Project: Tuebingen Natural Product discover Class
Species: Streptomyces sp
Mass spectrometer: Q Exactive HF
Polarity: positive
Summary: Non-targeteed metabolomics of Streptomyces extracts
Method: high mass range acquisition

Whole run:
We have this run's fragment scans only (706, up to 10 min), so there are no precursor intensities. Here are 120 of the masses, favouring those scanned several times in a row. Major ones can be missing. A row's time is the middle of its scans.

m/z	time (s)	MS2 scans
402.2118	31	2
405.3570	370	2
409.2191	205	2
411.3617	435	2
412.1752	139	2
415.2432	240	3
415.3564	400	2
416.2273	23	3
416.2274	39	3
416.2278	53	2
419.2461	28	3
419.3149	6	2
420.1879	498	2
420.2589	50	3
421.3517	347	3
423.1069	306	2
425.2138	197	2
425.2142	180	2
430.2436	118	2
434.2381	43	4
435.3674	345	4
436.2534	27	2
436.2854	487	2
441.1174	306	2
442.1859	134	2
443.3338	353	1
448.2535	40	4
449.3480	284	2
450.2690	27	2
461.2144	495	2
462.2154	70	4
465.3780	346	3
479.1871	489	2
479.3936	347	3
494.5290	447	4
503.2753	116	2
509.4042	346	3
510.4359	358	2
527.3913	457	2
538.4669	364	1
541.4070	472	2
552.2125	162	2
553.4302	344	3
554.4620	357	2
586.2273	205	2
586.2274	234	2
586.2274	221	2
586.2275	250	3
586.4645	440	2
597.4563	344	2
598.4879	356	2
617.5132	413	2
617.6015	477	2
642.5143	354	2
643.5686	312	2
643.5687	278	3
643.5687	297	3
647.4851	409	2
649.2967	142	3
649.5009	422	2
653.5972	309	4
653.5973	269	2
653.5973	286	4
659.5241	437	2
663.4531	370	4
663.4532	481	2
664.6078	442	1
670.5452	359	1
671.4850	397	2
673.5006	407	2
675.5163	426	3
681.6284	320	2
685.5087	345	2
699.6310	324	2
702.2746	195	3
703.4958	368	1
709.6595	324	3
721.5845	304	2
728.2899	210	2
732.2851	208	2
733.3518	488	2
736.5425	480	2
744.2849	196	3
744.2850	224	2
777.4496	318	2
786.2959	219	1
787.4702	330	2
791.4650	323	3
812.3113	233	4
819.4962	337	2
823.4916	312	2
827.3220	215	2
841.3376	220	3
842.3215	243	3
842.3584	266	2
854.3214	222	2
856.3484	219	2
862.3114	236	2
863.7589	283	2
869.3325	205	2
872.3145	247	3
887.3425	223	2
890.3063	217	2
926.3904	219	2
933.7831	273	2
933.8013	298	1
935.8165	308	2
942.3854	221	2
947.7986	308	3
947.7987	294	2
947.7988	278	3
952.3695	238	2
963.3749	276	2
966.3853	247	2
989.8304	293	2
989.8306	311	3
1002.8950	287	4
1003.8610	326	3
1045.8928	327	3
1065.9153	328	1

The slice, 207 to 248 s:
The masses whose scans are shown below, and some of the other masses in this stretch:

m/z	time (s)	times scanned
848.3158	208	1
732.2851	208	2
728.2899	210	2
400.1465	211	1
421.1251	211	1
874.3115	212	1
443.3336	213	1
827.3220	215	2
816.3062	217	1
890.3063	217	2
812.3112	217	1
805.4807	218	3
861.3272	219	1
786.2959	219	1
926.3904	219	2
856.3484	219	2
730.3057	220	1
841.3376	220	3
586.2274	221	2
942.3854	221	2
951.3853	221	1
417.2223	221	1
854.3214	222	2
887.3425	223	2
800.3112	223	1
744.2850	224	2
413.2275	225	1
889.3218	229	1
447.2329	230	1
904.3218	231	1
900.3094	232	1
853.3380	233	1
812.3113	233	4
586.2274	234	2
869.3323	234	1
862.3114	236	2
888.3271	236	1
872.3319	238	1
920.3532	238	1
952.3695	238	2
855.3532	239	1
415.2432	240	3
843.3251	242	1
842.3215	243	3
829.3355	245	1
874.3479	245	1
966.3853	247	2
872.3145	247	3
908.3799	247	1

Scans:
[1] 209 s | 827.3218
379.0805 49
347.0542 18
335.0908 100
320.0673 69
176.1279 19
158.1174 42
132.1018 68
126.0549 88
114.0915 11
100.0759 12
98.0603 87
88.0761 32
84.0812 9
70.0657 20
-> C41H51N2O16+; most likely C41H50N2O16 as [M+H]+. No structure assigned. Confidence 0.97. Class: Anthracyclines.
Peaks: 176.1279 C8H18NO3+ | 158.1174 C8H16NO2+ | 132.1018 C6H14NO2+ | 126.0549 C6H8NO2+ | 114.0915 C6H12NO+ | 100.0759 C5H10NO+ | 98.0603 C5H8NO+ | 88.0761 C4H10NO+ | 84.0812 C5H10N+ | 70.0657 C4H8N+

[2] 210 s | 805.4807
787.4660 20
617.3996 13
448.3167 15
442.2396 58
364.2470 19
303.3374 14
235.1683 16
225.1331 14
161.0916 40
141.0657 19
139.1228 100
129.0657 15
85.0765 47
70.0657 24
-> C39H65N8O10+; most likely C39H64N8O10 as [M+H]+. No structure assigned. Confidence 0.73.
Peaks: 617.3996 C27H53N8O8+ (loss of C12H12O2) | 448.3167 C25H42N3O4+ | 442.2396 C17H36N3O10+ | 235.1683 C13H21N3O+• | 225.1331 C9H21O6+ | 161.0916 C6H13N2O3+ | 141.0657 C6H9N2O2+ | 139.1228 C8H15N2+ | 129.0657 C5H9N2O2+ | 85.0765 C4H9N2+ | 70.0657 C4H8N+

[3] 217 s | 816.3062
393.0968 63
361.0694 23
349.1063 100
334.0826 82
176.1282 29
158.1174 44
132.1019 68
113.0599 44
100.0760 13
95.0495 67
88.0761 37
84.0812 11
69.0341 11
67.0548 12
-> C40H50NO17+; most likely C40H49NO17 as [M+H]+. No structure assigned. Confidence 0.94. Class: Anthracyclines.
Peaks: 393.0968 C22H17O7+ | 176.1282 C8H18NO3+ | 158.1174 C8H16NO2+ | 132.1019 C6H14NO2+ | 113.0599 C6H9O2+ | 100.0760 C5H10NO+ | 95.0495 C6H7O+ | 88.0761 C4H10NO+ | 84.0812 C5H10N+ | 69.0341 C4H5O+ | 67.0548 C5H7+

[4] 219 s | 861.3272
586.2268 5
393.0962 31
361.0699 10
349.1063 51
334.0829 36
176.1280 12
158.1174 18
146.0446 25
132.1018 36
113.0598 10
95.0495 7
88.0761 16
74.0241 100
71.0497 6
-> Small ions: 158.1174 C8H16NO2+, 132.1018 C6H14NO2+, 113.0598 C6H9O2+, 95.0495 C6H7O+, 88.0761 C4H10NO+, 74.0241 C2H4NO2+, 71.0497 C4H7O+.

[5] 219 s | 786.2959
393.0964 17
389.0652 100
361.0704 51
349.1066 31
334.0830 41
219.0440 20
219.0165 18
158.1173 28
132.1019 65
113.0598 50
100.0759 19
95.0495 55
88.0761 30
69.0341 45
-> C39H48NO16+; most likely C39H47NO16 as [M+H]+. No structure assigned. Confidence 0.96. Class: Anthracyclines.
Peaks: 393.0964 C22H17O7+ | 389.0652 C22H13O7+ | 361.0704 C21H13O6+ | 349.1066 C21H17O5+ | 158.1173 C8H16NO2+ | 132.1019 C6H14NO2+ | 113.0598 C6H9O2+ | 100.0759 C5H10NO+ | 95.0495 C6H7O+ | 88.0761 C4H10NO+ | 69.0341 C4H5O+

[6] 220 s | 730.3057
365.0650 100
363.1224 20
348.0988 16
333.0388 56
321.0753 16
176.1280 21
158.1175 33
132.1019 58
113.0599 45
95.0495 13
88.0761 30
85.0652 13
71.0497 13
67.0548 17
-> C37H48NO14+; most likely C37H47NO14 as [M+H]+. No structure assigned. Confidence 0.99. Class: Anthracyclines.
Peaks: 365.0650 C20H13O7+ | 363.1224 C22H19O5+ | 348.0988 C21H16O5+• | 321.0753 C19H13O5+ | 176.1280 C8H18NO3+ | 158.1175 C8H16NO2+ | 132.1019 C6H14NO2+ | 113.0599 C6H9O2+ | 95.0495 C6H7O+ | 88.0761 C4H10NO+ | 85.0652 C5H9O+ | 71.0497 C4H7O+ | 67.0548 C5H7+

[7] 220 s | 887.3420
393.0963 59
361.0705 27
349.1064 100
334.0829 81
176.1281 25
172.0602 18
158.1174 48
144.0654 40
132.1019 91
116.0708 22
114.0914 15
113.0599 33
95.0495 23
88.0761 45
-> Small ions: 158.1174 C8H16NO2+, 144.0654 C6H10NO3+, 132.1019 C6H14NO2+, 116.0708 C5H10NO2+, 114.0914 C6H12NO+, 113.0599 C6H9O2+, 95.0495 C6H7O+, 88.0761 C4H10NO+.

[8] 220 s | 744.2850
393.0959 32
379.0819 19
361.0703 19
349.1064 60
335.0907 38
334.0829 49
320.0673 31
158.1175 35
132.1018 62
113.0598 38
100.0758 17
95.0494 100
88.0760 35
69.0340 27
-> C37H46NO15+; most likely C37H45NO15 as [M+H]+. No structure assigned. Confidence 0.98. Class: Anthracyclines.
Peaks: 379.0819 C21H15O7+ | 361.0703 C21H13O6+ | 158.1175 C8H16NO2+ | 132.1018 C6H14NO2+ | 113.0598 C6H9O2+ | 100.0758 C5H10NO+ | 95.0494 C6H7O+ | 88.0760 C4H10NO+ | 69.0340 C4H5O+

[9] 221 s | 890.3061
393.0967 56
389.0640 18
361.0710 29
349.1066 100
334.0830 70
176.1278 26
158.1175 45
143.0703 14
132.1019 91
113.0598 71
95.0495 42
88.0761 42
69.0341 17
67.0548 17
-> Small ions: 158.1175 C8H16NO2+, 143.0703 C7H11O3+, 132.1019 C6H14NO2+, 113.0598 C6H9O2+, 95.0495 C6H7O+, 88.0761 C4H10NO+, 67.0548 C5H7+.

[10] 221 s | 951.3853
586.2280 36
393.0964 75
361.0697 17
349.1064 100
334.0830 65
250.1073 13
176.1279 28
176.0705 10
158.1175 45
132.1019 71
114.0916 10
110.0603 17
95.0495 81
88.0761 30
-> Small ions: 158.1175 C8H16NO2+, 132.1019 C6H14NO2+, 114.0916 C6H12NO+, 110.0603 C6H8NO+, 95.0495 C6H7O+, 88.0761 C4H10NO+.

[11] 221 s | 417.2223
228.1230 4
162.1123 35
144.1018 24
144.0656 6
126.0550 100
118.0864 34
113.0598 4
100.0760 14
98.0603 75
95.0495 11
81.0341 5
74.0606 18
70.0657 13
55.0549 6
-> Candidate ion formulas, none certain: C19H33N2O8+, score 0.50. Under C19H33N2O8+: assigned ions: 162.1123 C7H16NO3+, 144.1018 C7H14NO2+, 144.0656 C6H10NO3+, 126.0550 C6H8NO2+, 118.0864 C5H12NO2+, 100.0760 C5H10NO+, 98.0603 C5H8NO+, 95.0495 C6H7O+, 81.0341 C5H5O+, 74.0606 C3H8NO+, 70.0657 C4H8N+, 55.0549 C4H7+.

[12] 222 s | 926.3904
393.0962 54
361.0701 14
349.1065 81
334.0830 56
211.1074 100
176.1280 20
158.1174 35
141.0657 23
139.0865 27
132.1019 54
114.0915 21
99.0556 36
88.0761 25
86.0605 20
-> Small ions: 158.1174 C8H16NO2+, 141.0657 C6H9N2O2+, 139.0865 C7H11N2O+, 132.1019 C6H14NO2+, 114.0915 C6H12NO+, 99.0556 C4H7N2O+, 88.0761 C4H10NO+, 86.0605 C4H8NO+.

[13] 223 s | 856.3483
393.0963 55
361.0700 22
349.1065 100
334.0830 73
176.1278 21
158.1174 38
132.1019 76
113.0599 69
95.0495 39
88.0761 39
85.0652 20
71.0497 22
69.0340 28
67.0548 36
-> Small ions: 158.1174 C8H16NO2+, 132.1019 C6H14NO2+, 113.0599 C6H9O2+, 95.0495 C6H7O+, 88.0761 C4H10NO+, 85.0652 C5H9O+, 71.0497 C4H7O+, 69.0340 C4H5O+.

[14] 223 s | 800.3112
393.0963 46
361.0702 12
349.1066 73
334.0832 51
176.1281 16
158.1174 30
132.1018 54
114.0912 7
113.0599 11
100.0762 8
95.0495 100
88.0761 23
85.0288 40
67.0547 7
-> C40H50NO16+; most likely C40H49NO16 as [M+H]+. No structure assigned. Confidence 0.99. Class: Anthracyclines.
Peaks: 393.0963 C22H17O7+ | 361.0702 C21H13O6+ | 349.1066 C21H17O5+ | 334.0832 C20H14O5+• | 176.1281 C8H18NO3+ | 158.1174 C8H16NO2+ | 132.1018 C6H14NO2+ | 114.0912 C6H12NO+ | 113.0599 C6H9O2+ | 100.0762 C5H10NO+ | 95.0495 C6H7O+ | 88.0761 C4H10NO+ | 85.0288 C4H5O2+ | 67.0547 C5H7+

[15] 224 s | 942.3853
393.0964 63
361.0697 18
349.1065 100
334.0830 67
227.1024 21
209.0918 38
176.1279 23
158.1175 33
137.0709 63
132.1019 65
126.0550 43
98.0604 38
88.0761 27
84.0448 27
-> Small ions: 158.1175 C8H16NO2+, 137.0709 C7H9N2O+, 132.1019 C6H14NO2+, 126.0550 C6H8NO2+, 98.0604 C5H8NO+, 88.0761 C4H10NO+, 84.0448 C4H6NO+. Possible markers: 84.0448 (glutamate or glutamine fragment).

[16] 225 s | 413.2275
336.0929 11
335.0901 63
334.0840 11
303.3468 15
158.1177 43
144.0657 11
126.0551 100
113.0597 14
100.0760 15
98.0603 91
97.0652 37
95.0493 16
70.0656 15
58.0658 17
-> Small ions: 158.1177 C8H16NO2+, 144.0657 C6H10NO3+, 126.0551 C6H8NO2+, 113.0597 C6H9O2+, 100.0760 C5H10NO+, 98.0603 C5H8NO+, 97.0652 C6H9O+, 95.0493 C6H7O+, 70.0656 C4H8N+.

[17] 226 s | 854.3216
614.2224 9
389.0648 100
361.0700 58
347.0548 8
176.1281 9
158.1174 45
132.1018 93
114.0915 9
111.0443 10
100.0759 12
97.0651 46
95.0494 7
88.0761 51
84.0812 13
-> The ion is C43H52NO17+. Confidence 0.94. Class: Anthracyclines.
Peaks: 614.2224 C31H36NO12+ | 347.0548 C20H11O6+ | 176.1281 C8H18NO3+ | 158.1174 C8H16NO2+ | 132.1018 C6H14NO2+ | 114.0915 C6H12NO+ | 111.0443 C6H7O2+ | 100.0759 C5H10NO+ | 97.0651 C6H9O+ | 95.0494 C6H7O+ | 88.0761 C4H10NO+ | 84.0812 C5H10N+

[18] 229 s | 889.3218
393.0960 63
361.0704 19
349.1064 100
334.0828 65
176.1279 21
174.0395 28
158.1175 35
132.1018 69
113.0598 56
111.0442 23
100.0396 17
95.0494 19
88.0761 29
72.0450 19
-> Small ions: 158.1175 C8H16NO2+, 132.1018 C6H14NO2+, 113.0598 C6H9O2+, 111.0442 C6H7O2+, 100.0396 C4H6NO2+, 95.0494 C6H7O+, 88.0761 C4H10NO+.

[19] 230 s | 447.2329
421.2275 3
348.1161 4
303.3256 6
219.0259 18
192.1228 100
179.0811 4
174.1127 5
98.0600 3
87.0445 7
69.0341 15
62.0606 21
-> Candidate ion formulas, none certain: C20H35N2O9+, score 0.14. Small ions: 87.0445 C4H7O2+.

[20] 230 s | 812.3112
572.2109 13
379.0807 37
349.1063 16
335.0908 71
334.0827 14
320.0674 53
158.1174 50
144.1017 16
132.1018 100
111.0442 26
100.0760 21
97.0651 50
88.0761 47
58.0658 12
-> C41H50NO16+; most likely C41H49NO16 as [M+H]+. No structure assigned. Confidence 0.99. Class: Anthracyclines.
Peaks: 572.2109 C26H36O14+• | 379.0807 C21H15O7+ | 320.0674 C19H12O5+• | 158.1174 C8H16NO2+ | 144.1017 C7H14NO2+ | 132.1018 C6H14NO2+ | 111.0442 C6H7O2+ | 100.0760 C5H10NO+ | 97.0651 C6H9O+ | 88.0761 C4H10NO+ | 58.0658 C3H8N+
Candidates for C41H49NO16 [M+H]+, with the chance of each: 1-Hydroxyauramycin B, COC(=O)C1c2cc3c(c(O)c2C(OC2CC(N(C)C)C(OC4CC5OC6CC(=O)C(C)OC6OC5C(C)O4)C(C)O2)CC1(C)O)C(=O)c1c(O)ccc(O)c1C3=O (0.43) | COC(=O)C1c2c(O)c3c(c(O)c2C(OC2CC(N(C)C)C(OC4CC5OC6CC(=O)C(C)OC6OC5C(C)O4)C(C)O2)CC1(C)O)C(=O)c1c(O)cccc1C3=O (0.05) | other (0.52)

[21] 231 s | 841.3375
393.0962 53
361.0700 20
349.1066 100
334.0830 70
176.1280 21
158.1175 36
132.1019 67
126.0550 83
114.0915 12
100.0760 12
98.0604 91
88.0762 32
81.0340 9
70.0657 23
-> C42H53N2O16+; most likely C42H52N2O16 as [M+H]+. No structure assigned. Confidence 0.99. Class: Anthracyclines.
Peaks: 349.1066 C21H17O5+ | 334.0830 C20H14O5+• | 176.1280 C8H18NO3+ | 158.1175 C8H16NO2+ | 132.1019 C6H14NO2+ | 126.0550 C6H8NO2+ | 114.0915 C6H12NO+ | 100.0760 C5H10NO+ | 98.0604 C5H8NO+ | 88.0762 C4H10NO+ | 81.0340 C5H5O+ | 70.0657 C4H8N+
Candidates for C42H52N2O16 [M+H]+, with the chance of each: CCC1(O)CC(OC2CC(N(C)C)C(OC3CC(O)C(OC4OC(C)C(=O)C=C4N)C(C)O3)C(C)O2)c2c(cc3c(c2O)C(=O)c2c(O)ccc(O)c2C3=O)C1C(=O)OC (0.44) | 11-Hydroxy-aclacinomycin X, CCC1(O)CC(OC2CC(N(C)C)C(OC3CC(O)C(OC4OC(C)C(=O)C=C4N)C(C)O3)C(C)O2)c2c(O)c3c(c(O)c2C1C(=O)OC)C(=O)c1cccc(O)c1C3=O (0.11) | other (0.45)

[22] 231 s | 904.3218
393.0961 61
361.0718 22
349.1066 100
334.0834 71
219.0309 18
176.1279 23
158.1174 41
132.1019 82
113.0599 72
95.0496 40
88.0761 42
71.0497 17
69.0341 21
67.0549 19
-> Small ions: 158.1174 C8H16NO2+, 132.1019 C6H14NO2+, 113.0599 C6H9O2+, 95.0496 C6H7O+, 88.0761 C4H10NO+.

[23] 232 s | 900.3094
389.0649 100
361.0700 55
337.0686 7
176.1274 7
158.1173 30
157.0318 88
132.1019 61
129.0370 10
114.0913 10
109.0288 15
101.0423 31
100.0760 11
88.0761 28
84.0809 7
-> Small ions: 132.1019 C6H14NO2+, 114.0913 C6H12NO+, 109.0288 C6H5O2+, 100.0760 C5H10NO+, 88.0761 C4H10NO+, 84.0809 C5H10N+.

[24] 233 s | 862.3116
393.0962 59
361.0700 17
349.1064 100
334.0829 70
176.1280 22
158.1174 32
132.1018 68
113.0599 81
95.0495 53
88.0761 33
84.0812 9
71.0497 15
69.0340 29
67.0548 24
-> Small ions: 158.1174 C8H16NO2+, 132.1018 C6H14NO2+, 113.0599 C6H9O2+, 95.0495 C6H7O+, 88.0761 C4H10NO+, 84.0812 C5H10N+, 71.0497 C4H7O+, 69.0340 C4H5O+, 67.0548 C5H7+.

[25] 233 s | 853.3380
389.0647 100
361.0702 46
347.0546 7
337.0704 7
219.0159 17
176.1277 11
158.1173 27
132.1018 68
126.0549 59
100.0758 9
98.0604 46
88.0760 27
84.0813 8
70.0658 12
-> C43H53N2O16+; most likely C43H52N2O16 as [M+H]+. No structure assigned. Confidence 0.77.
Peaks: 361.0702 C21H13O6+ | 347.0546 C20H11O6+ | 337.0704 C19H13O6+ | 176.1277 C8H18NO3+ | 158.1173 C8H16NO2+ | 132.1018 C6H14NO2+ | 126.0549 C6H8NO2+ | 100.0758 C5H10NO+ | 98.0604 C5H8NO+ | 88.0760 C4H10NO+ | 84.0813 C5H10N+ | 70.0658 C4H8N+

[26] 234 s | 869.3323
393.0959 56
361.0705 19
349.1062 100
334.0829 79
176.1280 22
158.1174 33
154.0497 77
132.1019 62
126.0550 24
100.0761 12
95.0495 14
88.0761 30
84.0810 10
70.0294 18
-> Small ions: 158.1174 C8H16NO2+, 154.0497 C7H8NO3+, 132.1019 C6H14NO2+, 126.0550 C6H8NO2+, 100.0761 C5H10NO+, 95.0495 C6H7O+, 88.0761 C4H10NO+, 84.0810 C5H10N+.

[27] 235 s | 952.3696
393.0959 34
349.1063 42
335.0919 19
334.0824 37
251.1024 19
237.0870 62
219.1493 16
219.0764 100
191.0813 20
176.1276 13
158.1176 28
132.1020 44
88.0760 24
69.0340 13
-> Small ions: 158.1176 C8H16NO2+, 132.1020 C6H14NO2+, 88.0760 C4H10NO+, 69.0340 C4H5O+.

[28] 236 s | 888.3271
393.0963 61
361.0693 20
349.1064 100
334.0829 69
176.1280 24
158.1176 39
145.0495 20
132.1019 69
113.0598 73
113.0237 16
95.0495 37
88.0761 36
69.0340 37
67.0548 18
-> Small ions: 158.1176 C8H16NO2+, 145.0495 C6H9O4+, 132.1019 C6H14NO2+, 113.0598 C6H9O2+, 113.0237 C5H5O3+, 95.0495 C6H7O+, 88.0761 C4H10NO+, 69.0340 C4H5O+.

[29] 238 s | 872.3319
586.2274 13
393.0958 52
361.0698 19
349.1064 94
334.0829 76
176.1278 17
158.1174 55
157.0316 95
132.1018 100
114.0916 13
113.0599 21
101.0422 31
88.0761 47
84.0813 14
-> Small ions: 158.1174 C8H16NO2+, 132.1018 C6H14NO2+, 114.0916 C6H12NO+, 113.0599 C6H9O2+, 88.0761 C4H10NO+, 84.0813 C5H10N+.

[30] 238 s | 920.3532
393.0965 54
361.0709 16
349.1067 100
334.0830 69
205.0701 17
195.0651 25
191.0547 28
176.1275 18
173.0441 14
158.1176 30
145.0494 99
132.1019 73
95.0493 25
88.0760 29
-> Small ions: 158.1176 C8H16NO2+, 145.0494 C6H9O4+, 132.1019 C6H14NO2+, 95.0493 C6H7O+, 88.0760 C4H10NO+.

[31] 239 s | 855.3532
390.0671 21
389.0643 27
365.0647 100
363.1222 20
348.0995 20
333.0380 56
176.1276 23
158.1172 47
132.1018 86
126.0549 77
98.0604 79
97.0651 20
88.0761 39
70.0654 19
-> Tentative composition C43H55N2O16+. This ion alone may not settle the call. Confidence 0.56.
Peaks: 390.0671 C14H16NO12+ | 363.1222 C22H19O5+ | 348.0995 C21H16O5+• | 176.1276 C8H18NO3+ | 158.1172 C8H16NO2+ | 132.1018 C6H14NO2+ | 126.0549 C6H8NO2+ | 98.0604 C5H8NO+ | 97.0651 C6H9O+ | 88.0761 C4H10NO+ | 70.0654 C4H8N+

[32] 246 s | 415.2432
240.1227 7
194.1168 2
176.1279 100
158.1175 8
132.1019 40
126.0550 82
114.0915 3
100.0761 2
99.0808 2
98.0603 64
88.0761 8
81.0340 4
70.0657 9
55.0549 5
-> Candidate ion formulas, none certain: C20H35N2O7+, score 0.55. Under C20H35N2O7+: assigned product ions: 240.1227 C12H18NO4+, 176.1279 C8H18NO3+, 158.1175 C8H16NO2+, 132.1019 C6H14NO2+, 126.0550 C6H8NO2+, 98.0603 C5H8NO+, 88.0761 C4H10NO+, 81.0340 C5H5O+, 70.0657 C4H8N+, 55.0549 C4H7+.

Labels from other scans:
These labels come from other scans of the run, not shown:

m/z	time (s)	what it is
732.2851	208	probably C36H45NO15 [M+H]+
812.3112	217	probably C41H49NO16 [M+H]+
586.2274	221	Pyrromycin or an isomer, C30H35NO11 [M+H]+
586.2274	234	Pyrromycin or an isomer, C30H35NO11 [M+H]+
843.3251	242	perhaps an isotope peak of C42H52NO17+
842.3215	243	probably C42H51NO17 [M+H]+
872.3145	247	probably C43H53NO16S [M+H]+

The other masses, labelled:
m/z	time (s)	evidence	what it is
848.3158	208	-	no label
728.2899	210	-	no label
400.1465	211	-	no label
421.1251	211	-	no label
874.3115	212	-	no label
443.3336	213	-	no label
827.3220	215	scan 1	probably C41H50N2O16 [M+H]+
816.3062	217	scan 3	probably C40H49NO17 [M+H]+
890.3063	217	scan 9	no label
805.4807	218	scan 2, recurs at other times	probably C39H64N8O10 [M+H]+ (perhaps background, or a peak's tail)
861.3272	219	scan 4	no label
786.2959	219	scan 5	probably C39H47NO16 [M+H]+
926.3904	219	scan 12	no label
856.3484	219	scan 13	no label
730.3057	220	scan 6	probably C37H47NO14 [M+H]+
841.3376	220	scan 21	probably C42H52N2O16 [M+H]+
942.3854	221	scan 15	no label
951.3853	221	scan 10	no label
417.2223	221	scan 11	no label
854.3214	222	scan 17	C43H52NO17+
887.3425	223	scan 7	no label
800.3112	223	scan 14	probably C40H49NO16 [M+H]+
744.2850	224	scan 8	probably C37H45NO15 [M+H]+
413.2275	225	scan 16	no label
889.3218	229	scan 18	no label
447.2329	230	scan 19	no label
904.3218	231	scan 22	no label
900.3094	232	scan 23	no label
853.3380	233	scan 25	probably C43H52N2O16 [M+H]+
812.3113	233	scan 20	probably C41H49NO16 [M+H]+
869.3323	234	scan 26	no label
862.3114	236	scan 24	no label
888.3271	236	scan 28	no label
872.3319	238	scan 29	no label
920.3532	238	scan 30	no label
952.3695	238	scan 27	no label
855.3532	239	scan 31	tentatively C43H55N2O16+
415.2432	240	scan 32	no label
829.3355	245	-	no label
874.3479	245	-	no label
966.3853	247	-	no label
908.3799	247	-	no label